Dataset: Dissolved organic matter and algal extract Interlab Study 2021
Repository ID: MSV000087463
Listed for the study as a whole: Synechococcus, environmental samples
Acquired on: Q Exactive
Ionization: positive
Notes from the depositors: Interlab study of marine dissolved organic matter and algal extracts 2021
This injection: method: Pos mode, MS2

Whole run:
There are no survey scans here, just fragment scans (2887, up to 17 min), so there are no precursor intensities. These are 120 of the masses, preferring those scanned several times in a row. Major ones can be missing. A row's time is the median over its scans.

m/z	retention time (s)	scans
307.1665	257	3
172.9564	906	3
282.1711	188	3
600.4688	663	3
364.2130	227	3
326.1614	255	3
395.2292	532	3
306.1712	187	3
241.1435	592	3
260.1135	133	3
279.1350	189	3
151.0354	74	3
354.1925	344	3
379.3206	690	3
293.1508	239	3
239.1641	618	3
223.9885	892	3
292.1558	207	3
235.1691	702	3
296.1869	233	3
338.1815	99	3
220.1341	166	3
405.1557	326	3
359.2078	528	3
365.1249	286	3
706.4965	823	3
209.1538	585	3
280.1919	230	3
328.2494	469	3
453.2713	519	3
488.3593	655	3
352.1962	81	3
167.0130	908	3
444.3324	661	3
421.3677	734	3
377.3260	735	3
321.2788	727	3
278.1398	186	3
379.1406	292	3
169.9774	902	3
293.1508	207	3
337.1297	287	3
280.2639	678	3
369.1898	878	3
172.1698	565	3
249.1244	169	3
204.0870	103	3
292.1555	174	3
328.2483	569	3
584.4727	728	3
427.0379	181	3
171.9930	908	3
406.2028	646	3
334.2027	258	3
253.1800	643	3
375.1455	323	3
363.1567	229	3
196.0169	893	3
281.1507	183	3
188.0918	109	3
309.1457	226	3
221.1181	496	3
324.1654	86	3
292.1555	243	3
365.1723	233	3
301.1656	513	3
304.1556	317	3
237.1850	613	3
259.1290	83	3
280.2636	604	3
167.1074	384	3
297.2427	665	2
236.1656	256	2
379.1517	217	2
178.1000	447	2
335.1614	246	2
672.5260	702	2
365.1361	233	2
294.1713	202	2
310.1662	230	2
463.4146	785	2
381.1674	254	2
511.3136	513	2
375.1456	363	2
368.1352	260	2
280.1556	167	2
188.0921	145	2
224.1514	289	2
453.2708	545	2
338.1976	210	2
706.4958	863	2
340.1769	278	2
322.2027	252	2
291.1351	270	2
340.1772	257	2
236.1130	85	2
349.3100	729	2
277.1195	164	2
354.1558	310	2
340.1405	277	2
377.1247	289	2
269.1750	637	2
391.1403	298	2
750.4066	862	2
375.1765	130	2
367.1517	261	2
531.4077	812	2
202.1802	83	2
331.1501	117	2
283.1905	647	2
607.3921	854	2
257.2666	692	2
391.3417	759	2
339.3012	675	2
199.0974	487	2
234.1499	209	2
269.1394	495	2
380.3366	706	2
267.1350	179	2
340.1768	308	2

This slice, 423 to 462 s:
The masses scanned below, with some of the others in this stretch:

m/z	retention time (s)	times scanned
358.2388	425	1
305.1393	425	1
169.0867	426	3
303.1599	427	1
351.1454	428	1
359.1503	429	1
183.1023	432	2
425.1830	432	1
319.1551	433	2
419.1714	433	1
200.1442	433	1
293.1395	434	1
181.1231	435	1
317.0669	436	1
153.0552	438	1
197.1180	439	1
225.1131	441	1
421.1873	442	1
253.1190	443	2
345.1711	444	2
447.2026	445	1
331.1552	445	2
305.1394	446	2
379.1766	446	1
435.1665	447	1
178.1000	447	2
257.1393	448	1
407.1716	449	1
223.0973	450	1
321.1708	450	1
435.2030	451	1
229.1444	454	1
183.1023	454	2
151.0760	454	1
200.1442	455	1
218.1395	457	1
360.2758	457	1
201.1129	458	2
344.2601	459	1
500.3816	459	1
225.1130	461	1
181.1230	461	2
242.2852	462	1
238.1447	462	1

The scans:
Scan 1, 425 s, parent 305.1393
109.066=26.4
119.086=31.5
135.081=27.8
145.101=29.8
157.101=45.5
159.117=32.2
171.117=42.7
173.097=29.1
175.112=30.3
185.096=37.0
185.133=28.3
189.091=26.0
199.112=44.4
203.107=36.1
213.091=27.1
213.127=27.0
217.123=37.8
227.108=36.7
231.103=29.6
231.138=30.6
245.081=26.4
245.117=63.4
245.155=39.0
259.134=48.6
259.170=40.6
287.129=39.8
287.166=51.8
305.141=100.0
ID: Ion formula C17H21O5+; adduct and structure open.
Assigned peaks: 109.066: C7H9O+; 119.086: C9H11+; 135.081: C9H11O+; 145.101: C11H13+; 157.101: C12H13+; 159.117: C12H15+; 171.117: C13H15+; 173.097: C12H13O+; 175.112: C12H15O+; 185.096: C13H13O+; 185.133: C14H17+; 189.091: C12H13O2+; 199.112: C14H15O+; 203.107: C13H15O2+; 213.091: C14H13O2+ loss of C3H8O3; 213.127: C15H17O+ loss of C2H4O4; 217.123: C14H17O2+ loss of C3H4O3; 227.108: C15H15O2+ loss of C2H6O3; 231.103: C14H15O3+ loss of C3H6O2; 231.138: C15H19O2+ loss of C2H2O3; 245.081: C14H13O4+ loss of C3H8O; 245.117: C15H17O3+ loss of C2H4O2; 259.134: C16H19O3+ loss of CH2O2; 287.129: C17H19O4+ loss of H2O; 305.141: C17H21O5+ precursor

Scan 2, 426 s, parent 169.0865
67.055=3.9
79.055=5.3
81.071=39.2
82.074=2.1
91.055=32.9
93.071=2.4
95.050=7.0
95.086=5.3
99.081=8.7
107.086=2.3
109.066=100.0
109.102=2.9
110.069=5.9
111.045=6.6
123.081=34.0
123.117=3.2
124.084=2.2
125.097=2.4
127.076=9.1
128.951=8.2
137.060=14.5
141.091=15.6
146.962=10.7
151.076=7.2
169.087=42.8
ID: Level 3: related to the [M+H-H2O]+ ion of Vanylglycol, COc1cc(C(O)CO)ccc1O, with +H2 (+2.0157 Da). That gives C9H13O3+. The scaffold is a hypothesis.
Assigned peaks: 67.055: C5H7+; 79.055: C6H7+ loss of C3H6O3; 81.071: C6H9+ loss of C3H4O3; 91.055: C7H7+ loss of C2H6O3; 93.071: C7H9+ loss of C2H4O3; 95.050: C6H7O+ loss of C3H6O2; 109.066: C7H9O+ loss of C2H4O2; 111.045: C6H7O2+ loss of C3H6O; 127.076: C7H11O2+ loss of C2H2O; 137.060: C8H9O2+ loss of CH4O; 151.076: C9H11O2+ loss of H2O; 169.087: C9H13O3+ precursor

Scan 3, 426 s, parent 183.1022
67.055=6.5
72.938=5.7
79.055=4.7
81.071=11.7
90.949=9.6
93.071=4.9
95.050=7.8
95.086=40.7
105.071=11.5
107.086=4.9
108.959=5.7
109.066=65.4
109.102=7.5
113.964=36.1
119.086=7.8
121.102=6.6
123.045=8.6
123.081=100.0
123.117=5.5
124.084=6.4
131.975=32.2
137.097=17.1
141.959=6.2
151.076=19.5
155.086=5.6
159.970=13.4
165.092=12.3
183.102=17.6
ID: Ion formula C10H15O3+; adduct and structure open.
Assigned peaks: 67.055: C5H7+; 79.055: C6H7+; 81.071: C6H9+; 93.071: C7H9+ loss of C3H6O3; 95.050: C6H7O+ loss of C4H8O2; 95.086: C7H11+ loss of C3H4O3; 105.071: C8H9+ loss of C2H6O3; 107.086: C8H11+ loss of C2H4O3; 109.066: C7H9O+ loss of C3H6O2; 109.102: C8H13+ loss of C2H2O3; 119.086: C9H11+ loss of CH2O2 + H2O; 123.045: C7H7O2+ loss of C3H8O; 151.076: C9H11O2+ loss of CH4O; 165.092: C10H13O2+ loss of H2O; 183.102: C10H15O3+ precursor

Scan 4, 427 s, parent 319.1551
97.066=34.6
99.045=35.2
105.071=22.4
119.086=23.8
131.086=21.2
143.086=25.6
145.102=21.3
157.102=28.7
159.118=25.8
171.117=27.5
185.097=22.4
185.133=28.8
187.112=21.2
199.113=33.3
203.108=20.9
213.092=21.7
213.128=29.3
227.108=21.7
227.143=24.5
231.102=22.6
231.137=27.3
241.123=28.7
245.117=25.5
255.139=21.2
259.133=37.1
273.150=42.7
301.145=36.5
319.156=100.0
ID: Ion formula C18H23O5+; adduct and structure open.
Assigned peaks: 97.066: C6H9O+; 99.045: C5H7O2+; 105.071: C8H9+; 119.086: C9H11+; 131.086: C10H11+; 143.086: C11H11+; 145.102: C11H13+; 157.102: C12H13+; 159.118: C12H15+; 171.117: C13H15+; 185.097: C13H13O+; 185.133: C14H17+; 187.112: C13H15O+; 199.113: C14H15O+; 203.108: C13H15O2+; 213.092: C14H13O2+; 213.128: C15H17O+; 227.108: C15H15O2+ loss of C3H8O3; 227.143: C16H19O+ loss of C2H4O4; 231.102: C14H15O3+ loss of C4H8O2; 231.137: C15H19O2+ loss of C3H4O3; 241.123: C16H17O2+ loss of C2H6O3; 245.117: C15H17O3+ loss of C3H6O2; 255.139: C17H19O2+ loss of CH2O2 + H2O; 259.133: C16H19O3+ loss of C2H4O2; 273.150: C17H21O3+ loss of CH2O2; 301.145: C18H21O4+ loss of H2O; 319.156: C18H23O5+ precursor

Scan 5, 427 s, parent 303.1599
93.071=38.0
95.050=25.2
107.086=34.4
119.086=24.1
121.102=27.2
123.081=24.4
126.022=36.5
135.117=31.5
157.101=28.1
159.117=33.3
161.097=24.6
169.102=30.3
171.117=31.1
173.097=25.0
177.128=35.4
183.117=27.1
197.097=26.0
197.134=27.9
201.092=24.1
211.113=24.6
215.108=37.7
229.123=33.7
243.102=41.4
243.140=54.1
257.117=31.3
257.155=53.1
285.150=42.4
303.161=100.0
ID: Ion formula C18H23O4+; adduct and structure open.
Assigned peaks: 93.071: C7H9+; 95.050: C6H7O+; 107.086: C8H11+; 119.086: C9H11+; 135.117: C10H15+; 157.101: C12H13+; 159.117: C12H15+; 161.097: C11H13O+; 169.102: C13H13+; 171.117: C13H15+; 173.097: C12H13O+; 177.128: C12H17O+; 183.117: C14H15+; 197.097: C14H13O+; 197.134: C15H17+; 201.092: C13H13O2+; 211.113: C15H15O+ loss of C3H8O3; 215.108: C14H15O2+ loss of C4H8O2; 229.123: C15H17O2+ loss of C3H6O2; 243.102: C15H15O3+ loss of C3H8O; 243.140: C16H19O2+ loss of C2H4O2; 257.117: C16H17O3+ loss of C2H6O; 257.155: C17H21O2+ loss of CH2O2; 285.150: C18H21O3+ loss of H2O; 303.161: C18H23O4+ precursor

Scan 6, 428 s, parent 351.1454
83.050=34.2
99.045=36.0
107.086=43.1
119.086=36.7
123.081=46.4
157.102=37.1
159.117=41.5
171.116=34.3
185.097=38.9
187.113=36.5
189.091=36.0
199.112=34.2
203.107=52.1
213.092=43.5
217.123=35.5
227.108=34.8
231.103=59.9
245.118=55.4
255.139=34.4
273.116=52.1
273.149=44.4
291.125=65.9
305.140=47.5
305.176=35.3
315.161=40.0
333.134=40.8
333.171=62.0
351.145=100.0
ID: Ion formula C18H23O7+; adduct and structure open.
Assigned peaks: 83.050: C5H7O+; 99.045: C5H7O2+; 107.086: C8H11+; 119.086: C9H11+; 157.102: C12H13+; 159.117: C12H15+; 171.116: C13H15+; 185.097: C13H13O+; 187.113: C13H15O+; 189.091: C12H13O2+; 199.112: C14H15O+; 203.107: C13H15O2+; 213.092: C14H13O2+; 217.123: C14H17O2+; 227.108: C15H15O2+; 231.103: C14H15O3+; 245.118: C15H17O3+; 255.139: C17H19O2+ loss of CH4O5; 273.116: C16H17O4+ loss of C2H6O3; 273.149: C17H21O3+ loss of CH2O4; 291.125: C16H19O5+ loss of C2H4O2; 305.140: C17H21O5+ loss of CH2O2; 333.134: C18H21O6+ loss of H2O; 351.145: C18H23O7+ precursor

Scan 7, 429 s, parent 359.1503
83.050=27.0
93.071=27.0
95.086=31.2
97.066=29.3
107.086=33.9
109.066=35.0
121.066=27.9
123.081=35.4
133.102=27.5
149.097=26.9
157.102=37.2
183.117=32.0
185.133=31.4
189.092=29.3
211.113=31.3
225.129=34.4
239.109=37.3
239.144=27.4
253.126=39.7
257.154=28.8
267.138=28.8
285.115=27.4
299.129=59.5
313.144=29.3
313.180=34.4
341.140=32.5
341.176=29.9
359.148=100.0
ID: Ion formula C20H23O6+; adduct and structure open.
Assigned peaks: 83.050: C5H7O+; 93.071: C7H9+; 95.086: C7H11+; 97.066: C6H9O+; 107.086: C8H11+; 109.066: C7H9O+; 121.066: C8H9O+; 149.097: C10H13O+; 157.102: C12H13+; 183.117: C14H15+; 185.133: C14H17+; 189.092: C12H13O2+; 211.113: C15H15O+; 225.129: C16H17O+; 239.109: C16H15O2+; 239.144: C17H19O+; 253.126: C17H17O2+; 257.154: C17H21O2+; 267.138: C18H19O2+ loss of C2H4O4; 285.115: C17H17O4+ loss of C3H6O2; 299.129: C18H19O4+ loss of C2H4O2; 313.144: C19H21O4+ loss of CH2O2; 341.140: C20H21O5+ loss of H2O; 359.148: C20H23O6+ precursor

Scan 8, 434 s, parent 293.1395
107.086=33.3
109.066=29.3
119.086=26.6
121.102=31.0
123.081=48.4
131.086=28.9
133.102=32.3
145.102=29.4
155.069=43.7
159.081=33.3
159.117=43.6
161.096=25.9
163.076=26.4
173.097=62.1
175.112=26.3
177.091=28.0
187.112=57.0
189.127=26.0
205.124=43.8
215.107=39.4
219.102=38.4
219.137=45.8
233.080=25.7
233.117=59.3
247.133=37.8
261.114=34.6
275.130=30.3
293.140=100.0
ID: Ion formula C16H21O5+; adduct and structure open.
Assigned peaks: 107.086: C8H11+; 109.066: C7H9O+; 119.086: C9H11+; 131.086: C10H11+; 145.102: C11H13+; 159.081: C11H11O+; 159.117: C12H15+; 161.096: C11H13O+; 163.076: C10H11O2+; 173.097: C12H13O+; 175.112: C12H15O+; 177.091: C11H13O2+; 187.112: C13H15O+; 189.127: C13H17O+; 205.124: C13H17O2+ loss of C3H4O3; 215.107: C14H15O2+ loss of C2H6O3; 219.102: C13H15O3+ loss of C3H6O2; 219.137: C14H19O2+ loss of C2H2O3; 233.080: C13H13O4+ loss of C3H8O; 233.117: C14H17O3+ loss of C2H4O2; 247.133: C15H19O3+ loss of CH2O2; 261.114: C15H17O4+ loss of CH4O; 275.130: C16H19O4+ loss of H2O; 293.140: C16H21O5+ precursor

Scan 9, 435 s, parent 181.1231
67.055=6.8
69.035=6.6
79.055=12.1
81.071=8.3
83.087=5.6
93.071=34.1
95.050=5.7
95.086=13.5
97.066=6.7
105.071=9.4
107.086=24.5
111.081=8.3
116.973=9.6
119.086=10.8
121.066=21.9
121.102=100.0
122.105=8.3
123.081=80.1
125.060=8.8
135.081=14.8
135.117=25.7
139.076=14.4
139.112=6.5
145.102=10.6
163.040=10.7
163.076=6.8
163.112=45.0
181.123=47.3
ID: Ion formula C11H17O2+; adduct and structure open.
Assigned peaks: 67.055: C5H7+; 69.035: C4H5O+; 79.055: C6H7+; 81.071: C6H9+; 83.087: C6H11+ loss of C5H6O2; 93.071: C7H9+ loss of C4H8O2; 95.050: C6H7O+ loss of C5H10O; 95.086: C7H11+ loss of C4H6O2; 97.066: C6H9O+ loss of C5H8O; 105.071: C8H9+ loss of C3H8O2; 107.086: C8H11+ loss of C3H6O2; 111.081: C7H11O+ loss of C4H6O; 119.086: C9H11+ loss of C2H6O2; 121.066: C8H9O+ loss of C3H8O; 125.060: C7H9O2+ loss of C4H8; 135.081: C9H11O+ loss of C2H6O; 135.117: C10H15+ loss of CH2O2; 139.076: C8H11O2+ loss of C3H6; 139.112: C9H15O+ loss of C2H2O; 145.102: C11H13+ loss of 2 H2O; 163.112: C11H15O+ loss of H2O; 181.123: C11H17O2+ precursor

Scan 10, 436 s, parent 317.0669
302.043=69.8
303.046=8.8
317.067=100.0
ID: Ion formula C16H13O7+; adduct and structure open.

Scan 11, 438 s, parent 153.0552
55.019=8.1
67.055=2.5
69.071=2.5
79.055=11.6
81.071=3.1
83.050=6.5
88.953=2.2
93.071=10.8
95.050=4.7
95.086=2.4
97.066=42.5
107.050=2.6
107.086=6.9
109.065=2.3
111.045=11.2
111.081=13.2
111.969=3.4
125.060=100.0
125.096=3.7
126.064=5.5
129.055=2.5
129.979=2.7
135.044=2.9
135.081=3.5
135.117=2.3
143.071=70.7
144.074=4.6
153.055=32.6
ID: Ion formula C8H9O3+; adduct and structure open.
Assigned peaks: 55.019: C3H3O+ loss of C5H6O2; 79.055: C6H7+ loss of C2H2O3; 83.050: C5H7O+ loss of C3H2O2; 95.050: C6H7O+ loss of C2H2O2; 97.066: C6H9O+ loss of C2O2; 111.045: C6H7O2+ loss of C2H2O; 125.060: C7H9O2+ loss of CO; 153.055: C8H9O3+ precursor

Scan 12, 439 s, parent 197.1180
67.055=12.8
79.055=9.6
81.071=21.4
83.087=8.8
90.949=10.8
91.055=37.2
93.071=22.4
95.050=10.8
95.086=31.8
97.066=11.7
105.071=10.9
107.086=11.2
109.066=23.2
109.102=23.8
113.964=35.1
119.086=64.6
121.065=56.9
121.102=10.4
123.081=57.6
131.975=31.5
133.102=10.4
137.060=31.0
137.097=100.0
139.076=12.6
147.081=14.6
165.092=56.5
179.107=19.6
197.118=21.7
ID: Level 3: related to the [M+H]+ ion of Methyl jasmonate, CCC=CCC1C(=O)CCC1CC(=O)OC, with -C2H4 (-28.0313 Da). Formula C11H16O3, [M+H]+. The scaffold is a hypothesis.
Assigned peaks: 67.055: C5H7+; 79.055: C6H7+; 81.071: C6H9+; 83.087: C6H11+; 91.055: C7H7+; 93.071: C7H9+; 95.050: C6H7O+; 95.086: C7H11+; 97.066: C6H9O+; 105.071: C8H9+ loss of C3H8O3; 107.086: C8H11+ loss of C3H6O3; 109.066: C7H9O+ loss of C4H8O2; 109.102: C8H13+ loss of C3H4O3; 119.086: C9H11+ loss of C2H6O3; 121.065: C8H9O+ loss of C3H8O2; 137.060: C8H9O2+ loss of C3H8O; 147.081: C10H11O+; 165.092: C10H13O2+ loss of CH4O; 179.107: C11H15O2+ loss of H2O; 197.118: C11H17O3+ precursor

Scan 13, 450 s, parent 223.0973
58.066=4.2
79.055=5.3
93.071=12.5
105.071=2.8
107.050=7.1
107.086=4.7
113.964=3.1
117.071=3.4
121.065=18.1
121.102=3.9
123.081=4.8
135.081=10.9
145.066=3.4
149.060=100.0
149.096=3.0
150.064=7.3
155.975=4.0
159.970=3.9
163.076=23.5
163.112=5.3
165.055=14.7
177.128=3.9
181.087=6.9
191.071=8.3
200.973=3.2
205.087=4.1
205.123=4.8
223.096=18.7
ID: Ion formula C12H15O4+; adduct and structure open.
Assigned peaks: 79.055: C6H7+; 93.071: C7H9+; 107.050: C7H7O+; 107.086: C8H11+; 121.065: C8H9O+; 135.081: C9H11O+ loss of C3H4O3; 149.060: C9H9O2+ loss of C3H6O2; 163.076: C10H11O2+ loss of C2H4O2; 165.055: C9H9O3+ loss of C3H6O; 181.087: C10H13O3+ loss of C2H2O; 191.071: C11H11O3+ loss of CH4O; 205.087: C12H13O3+ loss of H2O; 223.096: C12H15O4+ precursor

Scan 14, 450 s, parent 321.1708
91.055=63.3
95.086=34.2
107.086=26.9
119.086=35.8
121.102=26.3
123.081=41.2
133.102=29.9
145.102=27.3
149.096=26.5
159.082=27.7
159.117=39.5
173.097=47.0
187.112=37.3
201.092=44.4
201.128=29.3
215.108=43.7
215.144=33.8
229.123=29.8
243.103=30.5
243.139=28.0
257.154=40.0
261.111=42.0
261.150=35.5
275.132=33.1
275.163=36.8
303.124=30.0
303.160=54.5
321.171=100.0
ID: Ion C18H25O5+, likely [M+H]+ of C18H24O5; structure open.
Assigned peaks: 91.055: C7H7+; 95.086: C7H11+; 107.086: C8H11+; 119.086: C9H11+; 145.102: C11H13+; 149.096: C10H13O+; 159.082: C11H11O+; 159.117: C12H15+; 173.097: C12H13O+; 187.112: C13H15O+; 201.092: C13H13O2+; 201.128: C14H17O+; 215.108: C14H15O2+; 215.144: C15H19O+; 229.123: C15H17O2+ loss of C3H8O3; 243.103: C15H15O3+; 243.139: C16H19O2+ loss of C2H6O3; 257.154: C17H21O2+ loss of CH2O2 + H2O; 261.111: C15H17O4+ loss of C3H8O; 261.150: C16H21O3+ loss of C2H4O2; 275.132: C16H19O4+ loss of C2H6O; 275.163: C17H23O3+ loss of CH2O2; 303.160: C18H23O4+ loss of H2O; 321.171: C18H25O5+ precursor

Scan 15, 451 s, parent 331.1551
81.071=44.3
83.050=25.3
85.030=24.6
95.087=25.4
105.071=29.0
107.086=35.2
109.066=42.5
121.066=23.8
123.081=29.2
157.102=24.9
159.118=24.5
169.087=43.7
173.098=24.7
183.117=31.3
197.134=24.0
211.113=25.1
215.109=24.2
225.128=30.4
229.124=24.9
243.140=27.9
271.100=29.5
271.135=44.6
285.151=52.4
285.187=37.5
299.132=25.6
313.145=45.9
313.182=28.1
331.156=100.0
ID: Ion formula C19H23O5+; adduct and structure open. Possibly formed in the source.
Assigned peaks: 81.071: C6H9+; 83.050: C5H7O+; 85.030: C4H5O2+; 95.087: C7H11+; 105.071: C8H9+; 107.086: C8H11+; 109.066: C7H9O+; 121.066: C8H9O+; 157.102: C12H13+; 159.118: C12H15+; 169.087: C9H13O3+; 173.098: C12H13O+; 183.117: C14H15+; 197.134: C15H17+; 211.113: C15H15O+; 215.109: C14H15O2+; 225.128: C16H17O+; 229.124: C15H17O2+; 243.140: C16H19O2+ loss of C3H4O3; 271.100: C16H15O4+ loss of C3H8O; 271.135: C17H19O3+ loss of C2H4O2; 285.151: C18H21O3+ loss of CH2O2; 299.132: C18H19O4+ loss of CH4O; 313.145: C19H21O4+ loss of H2O; 331.156: C19H23O5+ precursor

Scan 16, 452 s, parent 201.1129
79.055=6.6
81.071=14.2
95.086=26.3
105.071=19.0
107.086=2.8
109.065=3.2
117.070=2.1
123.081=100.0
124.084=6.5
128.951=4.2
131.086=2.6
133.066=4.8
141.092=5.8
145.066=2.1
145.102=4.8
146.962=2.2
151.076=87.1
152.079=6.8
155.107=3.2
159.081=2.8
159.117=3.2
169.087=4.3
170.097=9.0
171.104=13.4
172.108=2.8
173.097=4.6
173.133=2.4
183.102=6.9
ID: Ion C10H17O4+, likely [M+H]+ of C10H16O4; structure open.
Assigned peaks: 79.055: C6H7+; 81.071: C6H9+; 95.086: C7H11+; 105.071: C8H9+; 133.066: C9H9O+; 141.092: C8H13O2+ loss of C2H4O2; 151.076: C9H11O2+; 169.087: C9H13O3+ loss of CH4O; 183.102: C10H15O3+ loss of H2O
Chance of each structure for C10H16O4 [M+H]+: COC(=O)C1C(CC=O)CC(O)C1C (0.13); COC(=O)C1CC2CCC1C(O)C2O (0.05); 2-(4-methoxycarbonylcyclohexyl)acetic acid, COC(=O)C1CCC(CC(=O)O)CC1 (0.04); methyl 5-(5-oxooxolan-2-yl)pentanoate, COC(=O)CCCCC1CCC(=O)O1 (0.03); none of these (0.75)

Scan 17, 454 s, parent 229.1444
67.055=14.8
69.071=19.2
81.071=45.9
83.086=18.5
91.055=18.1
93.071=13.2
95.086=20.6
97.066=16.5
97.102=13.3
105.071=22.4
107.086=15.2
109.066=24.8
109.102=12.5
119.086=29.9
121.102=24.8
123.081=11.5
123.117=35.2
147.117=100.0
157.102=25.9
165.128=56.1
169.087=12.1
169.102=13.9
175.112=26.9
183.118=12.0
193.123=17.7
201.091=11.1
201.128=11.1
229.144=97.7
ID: C12H20O4, [M+H]+: FA 12:2;O2 or an isomer (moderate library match). Only the carbons, unsaturation and extra oxygens of the chain are known.
Assigned peaks: 67.055: C5H7+; 69.071: C5H9+; 81.071: C6H9+; 83.086: C6H11+; 91.055: C7H7+; 93.071: C7H9+; 95.086: C7H11+; 97.066: C6H9O+; 105.071: C8H9+; 107.086: C8H11+; 109.066: C7H9O+; 109.102: C8H13+; 119.086: C9H11+; 123.117: C9H15+; 147.117: C11H15+; 157.102: C12H13+; 165.128: C11H17O+ loss of CH2O2 + H2O; 175.112: C12H15O+ loss of 3 H2O; 193.123: C12H17O2+ loss of 2 H2O; 229.144: C12H21O4+ precursor

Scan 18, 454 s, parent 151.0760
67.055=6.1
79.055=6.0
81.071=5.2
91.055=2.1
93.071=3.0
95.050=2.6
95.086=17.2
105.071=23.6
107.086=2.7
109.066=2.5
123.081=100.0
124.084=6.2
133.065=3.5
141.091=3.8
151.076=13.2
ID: Ion formula C9H11O2+; adduct and structure open.
Assigned peaks: 67.055: C5H7+ loss of C4H4O2; 79.055: C6H7+ loss of C3H4O2; 81.071: C6H9+ loss of C3H2O2; 95.086: C7H11+ loss of C2O2; 105.071: C8H9+ loss of CH2O2; 151.076: C9H11O2+ precursor

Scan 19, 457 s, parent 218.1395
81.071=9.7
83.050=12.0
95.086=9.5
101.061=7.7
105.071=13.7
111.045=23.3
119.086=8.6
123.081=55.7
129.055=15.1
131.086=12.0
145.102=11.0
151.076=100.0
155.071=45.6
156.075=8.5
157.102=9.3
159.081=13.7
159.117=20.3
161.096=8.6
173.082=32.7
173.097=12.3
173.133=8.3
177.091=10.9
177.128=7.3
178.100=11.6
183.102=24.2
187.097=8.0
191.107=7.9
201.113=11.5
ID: Comes out with scan 16, and together they fit one molecule, C10H16O4, as [M+H]+ there and [M+NH4]+ here. That would make the ion C10H20NO4+.
Assigned peaks: 81.071: C6H9+; 83.050: C5H7O+; 95.086: C7H11+; 101.061: C5H9O2+; 105.071: C8H9+; 111.045: C6H7O2+; 119.086: C9H11+; 129.055: C6H9O3+ loss of C4H11NO; 151.076: C9H11O2+; 155.071: C8H11O3+; 173.082: C8H13O4+ loss of C2H7N; 183.102: C10H15O3+ loss of H2O + NH3; 187.097: C9H15O4+ loss of CH5N; 201.113: C10H17O4+ loss of NH3

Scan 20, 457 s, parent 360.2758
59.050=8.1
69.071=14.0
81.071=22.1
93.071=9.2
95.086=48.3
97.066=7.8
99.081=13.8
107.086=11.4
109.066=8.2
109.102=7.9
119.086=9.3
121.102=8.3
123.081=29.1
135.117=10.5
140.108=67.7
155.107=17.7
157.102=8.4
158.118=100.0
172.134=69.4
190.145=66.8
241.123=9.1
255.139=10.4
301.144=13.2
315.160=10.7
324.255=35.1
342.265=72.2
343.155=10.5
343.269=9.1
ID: Ion C19H38NO5+, likely [M+H]+ of C19H37NO5; structure open.
Assigned peaks: 59.050: C3H7O+; 69.071: C5H9+; 81.071: C6H9+; 93.071: C7H9+; 95.086: C7H11+; 97.066: C6H9O+; 99.081: C6H11O+; 107.086: C8H11+; 109.066: C7H9O+; 109.102: C8H13+; 119.086: C9H11+; 135.117: C10H15+; 140.108: C8H14NO+; 155.107: C9H15O2+; 157.102: C12H13+; 158.118: C8H16NO2+; 172.134: C9H18NO2+; 190.145: C9H20NO3+; 324.255: C19H34NO3+ loss of 2 H2O; 342.265: C19H36NO4+ loss of H2O

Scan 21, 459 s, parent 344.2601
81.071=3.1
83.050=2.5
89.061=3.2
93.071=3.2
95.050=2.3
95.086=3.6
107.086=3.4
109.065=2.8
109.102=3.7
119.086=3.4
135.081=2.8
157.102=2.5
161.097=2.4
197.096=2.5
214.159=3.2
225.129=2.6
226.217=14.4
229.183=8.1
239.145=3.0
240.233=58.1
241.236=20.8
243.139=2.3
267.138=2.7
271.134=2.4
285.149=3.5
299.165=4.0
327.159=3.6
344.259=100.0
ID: Ion formula C22H34NO2+; adduct and structure open.
Assigned peaks: 81.071: C6H9+; 83.050: C5H7O+; 93.071: C7H9+; 95.086: C7H11+; 107.086: C8H11+; 109.065: C7H9O+; 109.102: C8H13+; 119.086: C9H11+; 135.081: C9H11O+; 157.102: C12H13+; 161.097: C11H13O+; 214.159: C15H20N+; 226.217: C14H28NO+; 240.233: C15H30NO+; 344.259: C22H34NO2+ precursor

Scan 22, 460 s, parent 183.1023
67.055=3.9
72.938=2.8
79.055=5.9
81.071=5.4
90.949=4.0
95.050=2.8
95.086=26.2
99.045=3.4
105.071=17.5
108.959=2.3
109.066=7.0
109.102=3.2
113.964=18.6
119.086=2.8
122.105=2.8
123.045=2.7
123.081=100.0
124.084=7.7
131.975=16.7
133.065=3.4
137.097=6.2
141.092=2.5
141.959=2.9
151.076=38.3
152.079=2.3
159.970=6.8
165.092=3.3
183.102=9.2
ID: Ion formula C10H15O3+; adduct and structure open.
Assigned peaks: 79.055: C6H7+; 81.071: C6H9+; 95.086: C7H11+ loss of C3H4O3; 105.071: C8H9+ loss of C2H6O3; 109.066: C7H9O+ loss of C3H6O2; 151.076: C9H11O2+ loss of CH4O; 183.102: C10H15O3+ precursor

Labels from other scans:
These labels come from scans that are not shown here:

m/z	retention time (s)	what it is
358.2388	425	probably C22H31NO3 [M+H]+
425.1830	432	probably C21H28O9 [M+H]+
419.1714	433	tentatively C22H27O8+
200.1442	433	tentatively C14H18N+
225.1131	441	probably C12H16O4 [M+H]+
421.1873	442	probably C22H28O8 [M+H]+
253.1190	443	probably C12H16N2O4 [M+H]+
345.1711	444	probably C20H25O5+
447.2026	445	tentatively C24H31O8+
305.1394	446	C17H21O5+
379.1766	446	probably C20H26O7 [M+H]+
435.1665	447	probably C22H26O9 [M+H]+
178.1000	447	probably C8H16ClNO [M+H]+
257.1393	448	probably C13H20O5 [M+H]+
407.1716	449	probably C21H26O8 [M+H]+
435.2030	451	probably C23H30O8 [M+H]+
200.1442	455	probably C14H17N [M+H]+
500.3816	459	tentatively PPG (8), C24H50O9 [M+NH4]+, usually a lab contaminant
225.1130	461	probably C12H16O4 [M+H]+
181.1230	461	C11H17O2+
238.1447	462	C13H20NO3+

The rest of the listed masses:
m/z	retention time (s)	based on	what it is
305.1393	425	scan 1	C17H21O5+
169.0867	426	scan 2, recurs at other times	C9H13O3+ (perhaps background, or a peak's tail)
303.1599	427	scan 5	C18H23O4+
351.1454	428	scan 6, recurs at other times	C18H23O7+ (perhaps background, or a peak's tail)
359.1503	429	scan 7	C20H23O6+
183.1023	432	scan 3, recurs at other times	C10H15O3+ (perhaps background, or a peak's tail)
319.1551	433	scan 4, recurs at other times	C18H23O5+ (perhaps background, or a peak's tail)
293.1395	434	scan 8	C16H21O5+
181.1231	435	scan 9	C11H17O2+
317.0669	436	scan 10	C16H13O7+
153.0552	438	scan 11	C8H9O3+
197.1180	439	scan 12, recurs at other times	probably C11H16O3 [M+H]+ (perhaps background, or a peak's tail)
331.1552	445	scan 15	C19H23O5+
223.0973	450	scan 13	C12H15O4+
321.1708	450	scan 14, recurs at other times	probably C18H24O5 [M+H]+ (perhaps background, or a peak's tail)
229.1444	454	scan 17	tentatively FA 12:2;O2 or an isomer, C12H20O4 [M+H]+
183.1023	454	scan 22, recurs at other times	C10H15O3+ (perhaps background, or a peak's tail)
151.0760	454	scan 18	C9H11O2+
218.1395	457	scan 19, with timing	probably [M+NH4]+ of the molecule that gives 201.1129 (C10H16O4)
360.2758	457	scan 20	probably C19H37NO5 [M+H]+
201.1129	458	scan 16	probably C10H16O4 [M+H]+
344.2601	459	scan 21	C22H34NO2+
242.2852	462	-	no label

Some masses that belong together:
- At 458 s, 2 masses probably come from one molecule, C10H16O4: 201.1129 [M+H]+ and 218.1395 [M+NH4]+.